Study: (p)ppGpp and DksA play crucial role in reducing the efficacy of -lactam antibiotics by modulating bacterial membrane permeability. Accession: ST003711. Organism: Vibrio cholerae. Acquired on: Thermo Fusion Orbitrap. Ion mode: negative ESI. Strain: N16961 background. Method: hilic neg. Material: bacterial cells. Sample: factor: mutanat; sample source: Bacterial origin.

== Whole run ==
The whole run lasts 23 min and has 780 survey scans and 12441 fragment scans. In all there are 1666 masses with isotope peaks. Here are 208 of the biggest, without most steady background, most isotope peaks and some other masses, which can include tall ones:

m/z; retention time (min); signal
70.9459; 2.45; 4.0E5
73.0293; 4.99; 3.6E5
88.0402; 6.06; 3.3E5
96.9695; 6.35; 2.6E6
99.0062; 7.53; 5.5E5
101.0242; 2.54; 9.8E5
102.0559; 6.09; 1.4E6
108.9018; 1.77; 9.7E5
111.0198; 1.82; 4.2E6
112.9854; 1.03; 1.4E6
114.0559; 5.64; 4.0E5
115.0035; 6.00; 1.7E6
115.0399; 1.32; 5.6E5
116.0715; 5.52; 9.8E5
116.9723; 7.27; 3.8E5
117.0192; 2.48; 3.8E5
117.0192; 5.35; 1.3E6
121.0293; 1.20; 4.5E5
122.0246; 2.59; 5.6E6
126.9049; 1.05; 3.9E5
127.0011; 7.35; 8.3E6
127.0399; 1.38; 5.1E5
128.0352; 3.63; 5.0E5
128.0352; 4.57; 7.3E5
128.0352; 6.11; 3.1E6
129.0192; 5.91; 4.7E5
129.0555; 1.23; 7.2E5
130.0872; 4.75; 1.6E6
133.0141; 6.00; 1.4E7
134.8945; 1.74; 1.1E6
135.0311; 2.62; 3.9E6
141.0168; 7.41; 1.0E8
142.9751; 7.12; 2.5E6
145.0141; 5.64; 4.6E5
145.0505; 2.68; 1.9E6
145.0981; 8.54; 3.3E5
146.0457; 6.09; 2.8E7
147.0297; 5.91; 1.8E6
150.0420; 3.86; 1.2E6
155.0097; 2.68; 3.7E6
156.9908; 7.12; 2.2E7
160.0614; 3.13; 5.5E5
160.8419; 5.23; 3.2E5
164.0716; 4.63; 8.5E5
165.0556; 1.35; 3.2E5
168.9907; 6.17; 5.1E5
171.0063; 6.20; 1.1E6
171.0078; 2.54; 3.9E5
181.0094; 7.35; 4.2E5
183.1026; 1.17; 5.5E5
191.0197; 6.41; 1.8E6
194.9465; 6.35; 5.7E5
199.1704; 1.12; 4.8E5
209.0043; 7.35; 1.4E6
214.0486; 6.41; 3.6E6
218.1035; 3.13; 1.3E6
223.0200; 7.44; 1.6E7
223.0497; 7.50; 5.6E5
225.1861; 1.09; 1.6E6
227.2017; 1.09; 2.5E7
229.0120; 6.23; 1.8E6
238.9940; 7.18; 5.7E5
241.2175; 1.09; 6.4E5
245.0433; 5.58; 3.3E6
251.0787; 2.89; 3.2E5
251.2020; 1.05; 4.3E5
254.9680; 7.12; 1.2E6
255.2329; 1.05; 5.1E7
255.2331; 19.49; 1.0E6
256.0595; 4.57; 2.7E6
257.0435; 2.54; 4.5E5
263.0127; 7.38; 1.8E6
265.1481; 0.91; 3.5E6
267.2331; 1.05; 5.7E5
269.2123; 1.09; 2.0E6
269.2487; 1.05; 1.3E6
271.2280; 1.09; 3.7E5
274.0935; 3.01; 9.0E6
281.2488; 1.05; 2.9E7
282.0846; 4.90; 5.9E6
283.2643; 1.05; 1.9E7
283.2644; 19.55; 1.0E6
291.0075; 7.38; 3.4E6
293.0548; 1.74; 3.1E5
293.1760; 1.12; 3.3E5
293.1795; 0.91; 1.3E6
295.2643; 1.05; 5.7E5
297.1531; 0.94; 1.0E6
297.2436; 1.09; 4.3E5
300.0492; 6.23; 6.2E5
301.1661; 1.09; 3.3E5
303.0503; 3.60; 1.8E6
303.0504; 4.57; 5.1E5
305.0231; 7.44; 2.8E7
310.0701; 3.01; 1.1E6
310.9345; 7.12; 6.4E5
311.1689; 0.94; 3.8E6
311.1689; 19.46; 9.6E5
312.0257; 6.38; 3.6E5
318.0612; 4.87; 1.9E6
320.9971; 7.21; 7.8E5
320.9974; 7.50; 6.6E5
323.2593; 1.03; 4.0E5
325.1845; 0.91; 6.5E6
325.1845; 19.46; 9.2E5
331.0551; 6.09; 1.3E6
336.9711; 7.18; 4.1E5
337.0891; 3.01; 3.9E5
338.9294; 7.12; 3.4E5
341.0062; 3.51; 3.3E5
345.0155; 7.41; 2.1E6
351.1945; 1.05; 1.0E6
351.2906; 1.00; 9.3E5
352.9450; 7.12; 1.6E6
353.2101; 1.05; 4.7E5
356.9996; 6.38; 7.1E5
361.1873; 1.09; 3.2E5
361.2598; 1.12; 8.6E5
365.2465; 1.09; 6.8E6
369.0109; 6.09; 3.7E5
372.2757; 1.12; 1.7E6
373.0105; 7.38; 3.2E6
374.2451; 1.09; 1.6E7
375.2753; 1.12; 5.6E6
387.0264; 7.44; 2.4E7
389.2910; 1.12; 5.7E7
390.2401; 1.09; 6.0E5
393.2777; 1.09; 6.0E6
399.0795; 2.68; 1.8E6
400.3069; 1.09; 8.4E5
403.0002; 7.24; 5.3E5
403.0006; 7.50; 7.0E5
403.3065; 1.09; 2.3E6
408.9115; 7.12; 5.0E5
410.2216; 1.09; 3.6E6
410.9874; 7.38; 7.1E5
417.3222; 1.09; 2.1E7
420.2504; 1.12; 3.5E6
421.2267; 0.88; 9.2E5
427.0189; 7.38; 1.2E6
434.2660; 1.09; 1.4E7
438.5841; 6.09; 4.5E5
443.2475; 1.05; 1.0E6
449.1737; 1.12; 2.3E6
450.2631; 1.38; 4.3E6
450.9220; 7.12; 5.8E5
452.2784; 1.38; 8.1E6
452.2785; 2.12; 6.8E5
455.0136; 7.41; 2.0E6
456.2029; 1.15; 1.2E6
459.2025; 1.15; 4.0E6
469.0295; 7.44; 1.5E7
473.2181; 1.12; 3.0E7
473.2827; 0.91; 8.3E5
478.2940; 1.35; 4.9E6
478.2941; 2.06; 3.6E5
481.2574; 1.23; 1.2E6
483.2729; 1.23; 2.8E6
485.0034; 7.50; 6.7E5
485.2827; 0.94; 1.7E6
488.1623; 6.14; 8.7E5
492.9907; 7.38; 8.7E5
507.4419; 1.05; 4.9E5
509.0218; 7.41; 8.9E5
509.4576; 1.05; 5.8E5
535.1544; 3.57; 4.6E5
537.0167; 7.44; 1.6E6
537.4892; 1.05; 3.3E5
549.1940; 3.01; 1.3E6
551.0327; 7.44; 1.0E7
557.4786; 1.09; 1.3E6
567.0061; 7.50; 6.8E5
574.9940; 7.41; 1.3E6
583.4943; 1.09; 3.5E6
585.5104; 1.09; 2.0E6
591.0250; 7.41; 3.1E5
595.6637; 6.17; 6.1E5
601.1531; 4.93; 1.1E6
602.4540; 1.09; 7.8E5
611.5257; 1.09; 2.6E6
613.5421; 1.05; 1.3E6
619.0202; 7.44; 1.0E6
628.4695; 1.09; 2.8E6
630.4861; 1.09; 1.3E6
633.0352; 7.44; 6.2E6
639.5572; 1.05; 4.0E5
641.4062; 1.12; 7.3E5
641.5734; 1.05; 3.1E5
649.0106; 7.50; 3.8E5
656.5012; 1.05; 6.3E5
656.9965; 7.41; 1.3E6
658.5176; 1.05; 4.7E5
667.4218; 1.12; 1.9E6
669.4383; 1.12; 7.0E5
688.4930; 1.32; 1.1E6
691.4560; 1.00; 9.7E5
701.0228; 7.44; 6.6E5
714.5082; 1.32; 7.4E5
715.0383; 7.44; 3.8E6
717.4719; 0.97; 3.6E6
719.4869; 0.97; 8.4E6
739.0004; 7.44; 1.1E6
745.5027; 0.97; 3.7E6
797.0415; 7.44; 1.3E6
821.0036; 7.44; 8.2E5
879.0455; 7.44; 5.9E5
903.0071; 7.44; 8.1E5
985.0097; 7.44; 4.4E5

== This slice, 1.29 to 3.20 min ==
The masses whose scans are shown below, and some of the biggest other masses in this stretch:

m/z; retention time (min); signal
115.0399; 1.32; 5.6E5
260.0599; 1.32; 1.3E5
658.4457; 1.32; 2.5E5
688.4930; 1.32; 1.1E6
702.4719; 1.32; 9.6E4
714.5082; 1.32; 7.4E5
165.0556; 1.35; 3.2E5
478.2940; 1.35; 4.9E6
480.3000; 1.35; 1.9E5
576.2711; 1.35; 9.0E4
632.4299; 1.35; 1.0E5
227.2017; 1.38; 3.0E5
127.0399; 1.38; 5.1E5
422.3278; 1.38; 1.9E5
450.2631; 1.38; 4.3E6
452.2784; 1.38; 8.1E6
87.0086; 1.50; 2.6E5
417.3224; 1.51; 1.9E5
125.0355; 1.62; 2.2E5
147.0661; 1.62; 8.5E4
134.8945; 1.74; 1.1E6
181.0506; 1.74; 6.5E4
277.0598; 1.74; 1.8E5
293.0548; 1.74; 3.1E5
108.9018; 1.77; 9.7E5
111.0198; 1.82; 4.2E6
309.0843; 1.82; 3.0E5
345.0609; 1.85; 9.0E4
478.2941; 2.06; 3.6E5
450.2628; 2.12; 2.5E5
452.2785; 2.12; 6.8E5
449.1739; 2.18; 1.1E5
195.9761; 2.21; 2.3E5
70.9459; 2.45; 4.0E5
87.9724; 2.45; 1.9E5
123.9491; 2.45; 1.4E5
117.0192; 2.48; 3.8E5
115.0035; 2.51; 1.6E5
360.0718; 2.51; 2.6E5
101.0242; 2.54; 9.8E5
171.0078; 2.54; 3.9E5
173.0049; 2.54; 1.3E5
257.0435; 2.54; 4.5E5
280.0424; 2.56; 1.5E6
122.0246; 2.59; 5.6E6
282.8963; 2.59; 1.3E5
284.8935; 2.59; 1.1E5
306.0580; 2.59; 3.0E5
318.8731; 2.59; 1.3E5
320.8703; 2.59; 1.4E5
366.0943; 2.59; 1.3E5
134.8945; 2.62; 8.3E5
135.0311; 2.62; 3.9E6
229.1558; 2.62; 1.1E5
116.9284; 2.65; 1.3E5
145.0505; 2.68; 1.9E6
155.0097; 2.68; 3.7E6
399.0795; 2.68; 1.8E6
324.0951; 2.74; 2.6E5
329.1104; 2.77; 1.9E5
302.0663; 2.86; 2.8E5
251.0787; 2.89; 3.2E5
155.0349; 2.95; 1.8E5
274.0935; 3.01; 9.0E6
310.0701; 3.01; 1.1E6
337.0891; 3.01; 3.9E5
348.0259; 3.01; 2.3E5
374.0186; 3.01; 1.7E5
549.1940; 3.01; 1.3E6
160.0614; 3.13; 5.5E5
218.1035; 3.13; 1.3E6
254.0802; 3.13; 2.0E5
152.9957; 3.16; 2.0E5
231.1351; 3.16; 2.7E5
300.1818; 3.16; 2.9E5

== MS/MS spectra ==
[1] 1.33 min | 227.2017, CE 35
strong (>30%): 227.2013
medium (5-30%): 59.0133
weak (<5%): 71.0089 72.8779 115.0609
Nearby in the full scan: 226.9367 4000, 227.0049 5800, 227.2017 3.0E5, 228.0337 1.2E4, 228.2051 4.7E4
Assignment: Ion formula C14H27O2-; adduct and structure open. Possibly formed in the source. Estimated probability 1.00.
Peak assignments: 59.0133 C2H3O2-; 227.2013 C14H27O2- (precursor)

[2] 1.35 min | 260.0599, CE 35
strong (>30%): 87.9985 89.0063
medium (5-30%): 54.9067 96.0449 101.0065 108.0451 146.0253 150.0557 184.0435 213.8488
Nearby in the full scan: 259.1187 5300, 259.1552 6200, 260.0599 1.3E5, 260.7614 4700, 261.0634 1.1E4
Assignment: Likely formula C10H15NO5S ([M-H]-, ion C10H14NO5S-). Estimated probability 0.97.
Peak assignments: 89.0063 C3H5OS-; 96.0449 C5H6NO-; 101.0065 C4H5OS-; 108.0451 C6H6NO-; 150.0557 C8H8NO2-; 184.0435 C8H10NO2S-

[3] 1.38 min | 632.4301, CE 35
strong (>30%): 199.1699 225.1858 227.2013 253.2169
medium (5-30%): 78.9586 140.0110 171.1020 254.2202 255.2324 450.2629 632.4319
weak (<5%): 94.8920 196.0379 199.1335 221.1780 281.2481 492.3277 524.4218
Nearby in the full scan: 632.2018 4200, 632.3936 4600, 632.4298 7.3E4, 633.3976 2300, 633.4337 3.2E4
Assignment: Level 3: PE 28:1 | C33H64NO8P | [M-H]-.
Peak assignments: 78.9586 O3P-; 140.0110 C2H7NO4P-; 171.1020 C9H15O3-; 196.0379 C5H11NO5P-; 199.1699 C12H23O2-; 225.1858 C14H25O2-; 227.2013 C14H27O2-; 253.2169 C16H29O2-; 255.2324 C16H31O2-; 281.2481 C18H33O2-; 632.4319 C33H63NO8P- (precursor)

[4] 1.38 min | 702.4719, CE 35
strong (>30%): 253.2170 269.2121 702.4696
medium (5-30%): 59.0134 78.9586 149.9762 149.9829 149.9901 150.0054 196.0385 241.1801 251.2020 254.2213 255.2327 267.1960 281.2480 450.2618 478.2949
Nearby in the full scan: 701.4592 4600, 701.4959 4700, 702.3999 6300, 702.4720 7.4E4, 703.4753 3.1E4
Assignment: Likely formula C37H70NO9P ([M-H]-, ion C37H69NO9P-). Estimated probability 0.93.
Peak assignments: 59.0134 C2H3O2-; 78.9586 O3P-; 241.1801 C14H25O3-; 253.2170 C16H29O2-; 255.2327 C16H31O2-; 267.1960 C16H27O3-; 269.2121 C16H29O3-; 281.2480 C18H33O2-; 450.2618 C21H41NO7P-; 702.4696 C37H69NO9P- (precursor)

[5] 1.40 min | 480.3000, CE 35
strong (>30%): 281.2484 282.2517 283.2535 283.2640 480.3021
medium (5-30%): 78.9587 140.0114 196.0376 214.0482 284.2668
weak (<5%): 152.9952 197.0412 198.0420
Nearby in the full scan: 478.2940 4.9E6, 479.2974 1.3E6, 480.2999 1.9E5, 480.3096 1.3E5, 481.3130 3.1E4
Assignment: Tentative composition C23H45NO7P-. The selected precursor is its M+2 isotope peak. Estimated probability 0.72.

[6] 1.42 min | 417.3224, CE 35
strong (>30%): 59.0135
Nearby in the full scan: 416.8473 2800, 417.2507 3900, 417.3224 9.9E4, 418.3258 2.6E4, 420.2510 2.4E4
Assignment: Ion formula C23H45O6-; adduct and structure open. Estimated probability 0.98.
Peak assignments: 59.0135 C2H3O2-

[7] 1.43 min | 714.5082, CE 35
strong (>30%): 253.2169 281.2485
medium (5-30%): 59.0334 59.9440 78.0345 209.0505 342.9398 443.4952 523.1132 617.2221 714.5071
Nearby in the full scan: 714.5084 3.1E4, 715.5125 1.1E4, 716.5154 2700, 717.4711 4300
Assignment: Likely formula C39H74NO8P ([M-H]-, ion C39H73NO8P-). Estimated probability 0.92.
Peak assignments: 78.0345 C5H4N-; 253.2169 C16H29O2-; 281.2485 C18H33O2-; 714.5071 C39H73NO8P- (precursor)

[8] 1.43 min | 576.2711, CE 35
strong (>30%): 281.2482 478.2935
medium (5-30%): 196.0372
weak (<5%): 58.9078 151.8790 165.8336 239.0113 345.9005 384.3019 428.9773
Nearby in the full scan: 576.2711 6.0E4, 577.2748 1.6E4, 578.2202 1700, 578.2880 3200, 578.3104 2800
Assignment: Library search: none. Ranked ion formulas (unconfirmed): C23H48NO11P2-, score 0.68. If C23H48NO11P2-: peaks explained: 478.2935 C23H45NO7P-, 281.2482 C18H33O2-, 196.0372 C5H11NO5P-. Precursor loses H3PO4 to 478.2935.

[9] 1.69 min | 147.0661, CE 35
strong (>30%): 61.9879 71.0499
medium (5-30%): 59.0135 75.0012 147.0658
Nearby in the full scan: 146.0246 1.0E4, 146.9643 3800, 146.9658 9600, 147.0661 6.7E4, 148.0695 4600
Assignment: Ion formula C6H11O4-; adduct and structure open. Estimated probability 0.99.
Peak assignments: 59.0135 C2H3O2-; 71.0499 C4H7O-; 147.0658 C6H11O4- (precursor)

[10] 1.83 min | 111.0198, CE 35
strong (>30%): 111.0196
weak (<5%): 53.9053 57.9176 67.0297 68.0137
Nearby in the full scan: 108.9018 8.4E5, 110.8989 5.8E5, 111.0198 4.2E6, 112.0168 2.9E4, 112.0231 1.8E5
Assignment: Ion formula C4H3N2O2-; adduct and structure open. Estimated probability 0.94.
Peak assignments: 67.0297 C3H3N2-; 68.0137 C3H2NO-; 111.0196 C4H3N2O2- (precursor)

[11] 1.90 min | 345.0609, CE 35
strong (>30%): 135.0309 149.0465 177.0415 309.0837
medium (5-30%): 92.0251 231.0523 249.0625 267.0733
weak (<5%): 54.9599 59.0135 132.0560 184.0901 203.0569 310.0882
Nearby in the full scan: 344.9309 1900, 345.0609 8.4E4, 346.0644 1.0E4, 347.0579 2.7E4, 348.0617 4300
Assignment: Likely formula C12H14N4O6 ([M+Cl]-, ion C12H14ClN4O6-). Estimated probability 0.98.
Candidates for C12H14N4O6 [M+Cl]-, with the chance of each: CC(=O)OCC1OC(n2cnc3c(=O)[nH]cnc32)C(O)C1O (0.10); something else (0.90)
Peak assignments: 59.0135 C2H3O2-; 92.0251 C4H2N3-; 135.0309 C5H3N4O-; 149.0465 C6H5N4O-; 177.0415 C7H5N4O2-; 203.0569 C9H7N4O2-; 231.0523 C10H7N4O3-; 249.0625 C10H9N4O4-; 267.0733 C10H11N4O5-; 309.0837 C12H13N4O6-

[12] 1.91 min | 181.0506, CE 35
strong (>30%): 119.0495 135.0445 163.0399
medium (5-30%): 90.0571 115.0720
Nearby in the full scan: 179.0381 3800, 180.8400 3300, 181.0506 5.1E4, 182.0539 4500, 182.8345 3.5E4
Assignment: Ion formula C9H9O4-; adduct and structure open. Estimated probability 1.00.
Peak assignments: 119.0495 C8H7O-; 135.0445 C8H7O2-; 163.0399 C9H7O3-

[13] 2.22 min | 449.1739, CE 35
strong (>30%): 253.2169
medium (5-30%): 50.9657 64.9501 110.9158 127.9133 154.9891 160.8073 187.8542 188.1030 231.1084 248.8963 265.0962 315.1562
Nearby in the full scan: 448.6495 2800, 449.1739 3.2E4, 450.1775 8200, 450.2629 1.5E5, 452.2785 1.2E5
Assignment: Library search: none. Ranked ion formulas (unconfirmed): C24H30ClO6-, score 0.29.

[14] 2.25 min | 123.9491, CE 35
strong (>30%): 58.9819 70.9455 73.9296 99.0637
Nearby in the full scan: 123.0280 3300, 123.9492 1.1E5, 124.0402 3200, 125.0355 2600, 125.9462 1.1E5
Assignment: Likely inorganic or metal-containing ion. Estimated probability 0.65.

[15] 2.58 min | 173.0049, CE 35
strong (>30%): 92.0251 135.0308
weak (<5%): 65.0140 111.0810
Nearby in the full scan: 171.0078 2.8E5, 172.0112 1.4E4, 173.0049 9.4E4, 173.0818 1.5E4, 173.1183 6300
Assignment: Ion formula C5H4ClN4O-; adduct and structure open. The selected precursor is its M+2 isotope peak. Estimated probability 0.92.

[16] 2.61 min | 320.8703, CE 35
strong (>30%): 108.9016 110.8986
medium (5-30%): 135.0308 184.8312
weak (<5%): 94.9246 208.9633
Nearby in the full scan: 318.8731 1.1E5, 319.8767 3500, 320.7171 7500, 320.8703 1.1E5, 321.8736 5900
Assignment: Likely inorganic or metal-containing ion. Estimated probability 0.80.

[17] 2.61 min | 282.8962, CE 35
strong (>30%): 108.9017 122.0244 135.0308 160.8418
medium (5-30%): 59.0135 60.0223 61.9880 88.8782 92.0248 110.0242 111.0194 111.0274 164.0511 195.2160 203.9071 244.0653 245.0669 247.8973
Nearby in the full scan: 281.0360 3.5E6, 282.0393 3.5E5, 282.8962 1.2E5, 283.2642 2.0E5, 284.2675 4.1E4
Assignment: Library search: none. Formula: undetermined. The spectrum may be mixed.

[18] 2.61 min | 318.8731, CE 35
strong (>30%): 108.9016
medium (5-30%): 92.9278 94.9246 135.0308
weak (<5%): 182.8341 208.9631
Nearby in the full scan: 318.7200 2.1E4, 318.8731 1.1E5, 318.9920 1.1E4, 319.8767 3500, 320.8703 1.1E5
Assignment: Likely inorganic or metal-containing ion. Estimated probability 0.80.

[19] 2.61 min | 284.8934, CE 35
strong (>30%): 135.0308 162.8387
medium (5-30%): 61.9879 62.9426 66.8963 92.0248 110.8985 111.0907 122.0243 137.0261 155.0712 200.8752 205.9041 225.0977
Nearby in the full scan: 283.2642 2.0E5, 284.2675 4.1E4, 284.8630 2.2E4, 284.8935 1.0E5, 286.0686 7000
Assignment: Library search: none. Formula: undetermined.

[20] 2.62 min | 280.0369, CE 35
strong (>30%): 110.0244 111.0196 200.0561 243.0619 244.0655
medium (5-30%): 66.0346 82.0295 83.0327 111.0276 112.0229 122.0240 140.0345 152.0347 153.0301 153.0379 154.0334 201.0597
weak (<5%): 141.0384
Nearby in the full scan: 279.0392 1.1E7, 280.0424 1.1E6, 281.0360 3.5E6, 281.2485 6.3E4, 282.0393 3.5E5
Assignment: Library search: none. Formula: undetermined. The spectrum may be mixed.

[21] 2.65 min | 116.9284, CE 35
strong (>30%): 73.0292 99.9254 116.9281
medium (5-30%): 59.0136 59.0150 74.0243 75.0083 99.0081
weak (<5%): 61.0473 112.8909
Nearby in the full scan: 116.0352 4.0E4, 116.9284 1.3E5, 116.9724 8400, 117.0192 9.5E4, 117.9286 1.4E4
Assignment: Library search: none. Formula: undetermined.

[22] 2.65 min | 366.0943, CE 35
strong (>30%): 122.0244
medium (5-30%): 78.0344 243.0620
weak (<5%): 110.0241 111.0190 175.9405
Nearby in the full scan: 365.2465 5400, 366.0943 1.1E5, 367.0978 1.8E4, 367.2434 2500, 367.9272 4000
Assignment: Best formula C15H17N3O8 as [M-H]-; not identified further.
Peak assignments: 78.0344 C5H4N-; 122.0244 C6H4NO2-; 243.0620 C9H11N2O6-

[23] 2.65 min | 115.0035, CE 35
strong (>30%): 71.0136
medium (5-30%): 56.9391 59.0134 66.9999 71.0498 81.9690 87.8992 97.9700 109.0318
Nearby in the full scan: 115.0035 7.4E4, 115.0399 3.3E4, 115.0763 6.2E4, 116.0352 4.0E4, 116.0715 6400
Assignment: [M-H]- of C4H4O4; best candidate, uncertain: Fumaric acid, O=C(O)C=CC(=O)O. This scan alone may not settle the call. Estimated probability 0.53. The spectrum may be mixed.
Candidates for C4H4O4 [M-H]-, with the chance of each: Fumaric acid, O=C(O)C=CC(=O)O (0.53); 5,5-dihydroxyfuran-2-one, O=C1C=CC(O)(O)O1 (0.04); something else (0.43)
Peak assignments: 59.0134 C2H3O2-; 71.0136 C3H3O2-

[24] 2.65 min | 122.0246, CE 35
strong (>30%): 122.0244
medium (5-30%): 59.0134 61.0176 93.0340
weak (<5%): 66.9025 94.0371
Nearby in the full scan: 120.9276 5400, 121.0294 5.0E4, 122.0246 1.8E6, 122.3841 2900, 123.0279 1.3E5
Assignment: Tentative composition C6H4NO2-. This scan alone may not settle the call.

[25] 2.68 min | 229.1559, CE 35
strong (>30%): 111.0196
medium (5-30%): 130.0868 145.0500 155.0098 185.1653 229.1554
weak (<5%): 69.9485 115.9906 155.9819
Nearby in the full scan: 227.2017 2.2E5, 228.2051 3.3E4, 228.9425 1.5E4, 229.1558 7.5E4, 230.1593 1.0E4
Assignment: Likely formula C11H22N2O3 ([M-H]-, ion C11H21N2O3-). Estimated probability 0.99.
Candidates for C11H22N2O3 [M-H]-, with the chance of each: Valylleucine, CC(C)CC(NC(=O)C(N)C(C)C)C(=O)O (0.16); ValylIsoleucine, CCC(C)C(NC(=O)C(N)C(C)C)C(=O)O (0.09); something else (0.75)
Peak assignments: 111.0196 C4H3N2O2-; 130.0868 C6H12NO2-; 185.1653 C10H21N2O-; 229.1554 C11H21N2O3- (precursor)

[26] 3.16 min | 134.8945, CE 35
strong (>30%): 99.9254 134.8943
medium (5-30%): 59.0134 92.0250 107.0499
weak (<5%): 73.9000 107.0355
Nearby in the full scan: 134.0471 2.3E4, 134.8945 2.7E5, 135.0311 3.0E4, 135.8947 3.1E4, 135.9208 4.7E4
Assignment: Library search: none. Formula: undetermined.

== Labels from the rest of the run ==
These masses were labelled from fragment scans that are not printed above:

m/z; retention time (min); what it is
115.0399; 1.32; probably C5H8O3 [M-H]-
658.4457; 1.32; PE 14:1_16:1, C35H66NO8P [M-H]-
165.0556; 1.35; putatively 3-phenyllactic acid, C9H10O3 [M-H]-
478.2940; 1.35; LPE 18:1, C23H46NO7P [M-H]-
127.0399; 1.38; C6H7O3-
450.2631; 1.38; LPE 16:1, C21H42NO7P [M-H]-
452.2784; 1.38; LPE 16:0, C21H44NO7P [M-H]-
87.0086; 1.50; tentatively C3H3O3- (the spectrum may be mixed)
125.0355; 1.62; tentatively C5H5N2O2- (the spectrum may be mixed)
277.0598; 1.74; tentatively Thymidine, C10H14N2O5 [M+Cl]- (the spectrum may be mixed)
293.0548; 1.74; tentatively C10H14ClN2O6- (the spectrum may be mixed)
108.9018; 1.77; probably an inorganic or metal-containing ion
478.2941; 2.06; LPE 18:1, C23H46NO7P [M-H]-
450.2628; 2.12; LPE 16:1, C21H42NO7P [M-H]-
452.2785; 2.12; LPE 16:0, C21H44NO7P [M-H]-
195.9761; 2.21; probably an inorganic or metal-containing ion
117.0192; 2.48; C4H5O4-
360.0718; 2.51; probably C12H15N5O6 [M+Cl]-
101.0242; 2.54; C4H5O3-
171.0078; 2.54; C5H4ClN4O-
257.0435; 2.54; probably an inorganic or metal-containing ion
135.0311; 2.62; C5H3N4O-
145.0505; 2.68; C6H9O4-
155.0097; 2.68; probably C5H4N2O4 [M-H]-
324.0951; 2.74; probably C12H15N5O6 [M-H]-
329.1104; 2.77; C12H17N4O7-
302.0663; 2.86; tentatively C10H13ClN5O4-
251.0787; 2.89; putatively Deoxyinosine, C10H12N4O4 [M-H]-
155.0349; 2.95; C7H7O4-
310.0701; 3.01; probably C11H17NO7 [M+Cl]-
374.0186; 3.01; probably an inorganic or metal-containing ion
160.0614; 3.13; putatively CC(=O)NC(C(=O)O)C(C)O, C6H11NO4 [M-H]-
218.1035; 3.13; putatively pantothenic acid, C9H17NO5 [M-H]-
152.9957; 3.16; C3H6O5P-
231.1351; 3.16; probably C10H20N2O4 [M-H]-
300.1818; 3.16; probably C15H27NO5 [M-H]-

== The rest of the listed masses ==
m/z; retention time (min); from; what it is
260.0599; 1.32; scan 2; probably C10H15NO5S [M-H]-
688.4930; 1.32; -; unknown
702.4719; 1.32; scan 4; probably C37H70NO9P [M-H]-
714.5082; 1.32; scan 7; probably C39H74NO8P [M-H]-
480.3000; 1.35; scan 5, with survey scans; probably an isotope peak of 478.2940
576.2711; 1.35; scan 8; unknown
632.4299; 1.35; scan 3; PE 28:1, C33H64NO8P [M-H]-
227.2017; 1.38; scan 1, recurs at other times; C14H27O2- (perhaps background, or a peak's tail)
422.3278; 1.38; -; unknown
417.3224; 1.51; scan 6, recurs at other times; C23H45O6- (perhaps background, or a peak's tail)
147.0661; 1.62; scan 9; C6H11O4-
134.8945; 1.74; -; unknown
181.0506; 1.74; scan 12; C9H9O4-
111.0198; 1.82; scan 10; C4H3N2O2-
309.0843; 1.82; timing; probably [M-H]- of the molecule that gives 345.0609 (C12H14N4O6)
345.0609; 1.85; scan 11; probably C12H14N4O6 [M+Cl]-
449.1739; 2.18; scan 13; unknown
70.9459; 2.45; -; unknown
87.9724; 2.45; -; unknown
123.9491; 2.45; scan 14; probably an inorganic or metal-containing ion
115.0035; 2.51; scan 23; tentatively Fumaric acid, C4H4O4 [M-H]- (the spectrum may be mixed)
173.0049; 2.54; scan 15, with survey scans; probably an isotope peak of 171.0078
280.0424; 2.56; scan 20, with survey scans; probably an isotope peak of 279.0392
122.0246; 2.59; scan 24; tentatively C6H4NO2-
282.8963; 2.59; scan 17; unknown
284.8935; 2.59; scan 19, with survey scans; probably an isotope peak of 282.8963
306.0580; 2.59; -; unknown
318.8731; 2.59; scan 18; probably an inorganic or metal-containing ion
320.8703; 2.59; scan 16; probably an inorganic or metal-containing ion
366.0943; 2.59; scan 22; probably C15H17N3O8 [M-H]-
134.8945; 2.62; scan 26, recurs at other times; unknown (perhaps background, or a peak's tail)
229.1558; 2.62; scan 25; probably C11H22N2O3 [M-H]-
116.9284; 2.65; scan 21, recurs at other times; unknown (perhaps background, or a peak's tail)
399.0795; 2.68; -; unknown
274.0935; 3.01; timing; probably [M-H]- of the molecule that gives 310.0701 (C11H17NO7)
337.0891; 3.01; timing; probably [M+NO3]- of the molecule that gives 310.0701 (C11H17NO7)
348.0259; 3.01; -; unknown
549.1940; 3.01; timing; probably [2M-H]- of the molecule that gives 310.0701 (C11H17NO7)
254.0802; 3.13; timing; probably [M+Cl]- of the molecule that gives 218.1035 (putatively pantothenic acid)

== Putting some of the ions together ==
- At 1.85 min, 2 masses probably come from one molecule, C12H14N4O6: 345.0609 [M+Cl]- and 309.0843 [M-H]-.
- At 3.01 min, 4 masses probably come from one molecule, C11H17NO7: 310.0701 [M+Cl]-, 274.0935 [M-H]-, 337.0891 [M+NO3]- and 549.1940 [2M-H]-.
- At 3.13 min, 2 masses probably come from one molecule, putatively pantothenic acid (C9H17NO5): 218.1035 [M-H]- and 254.0802 [M+Cl]-.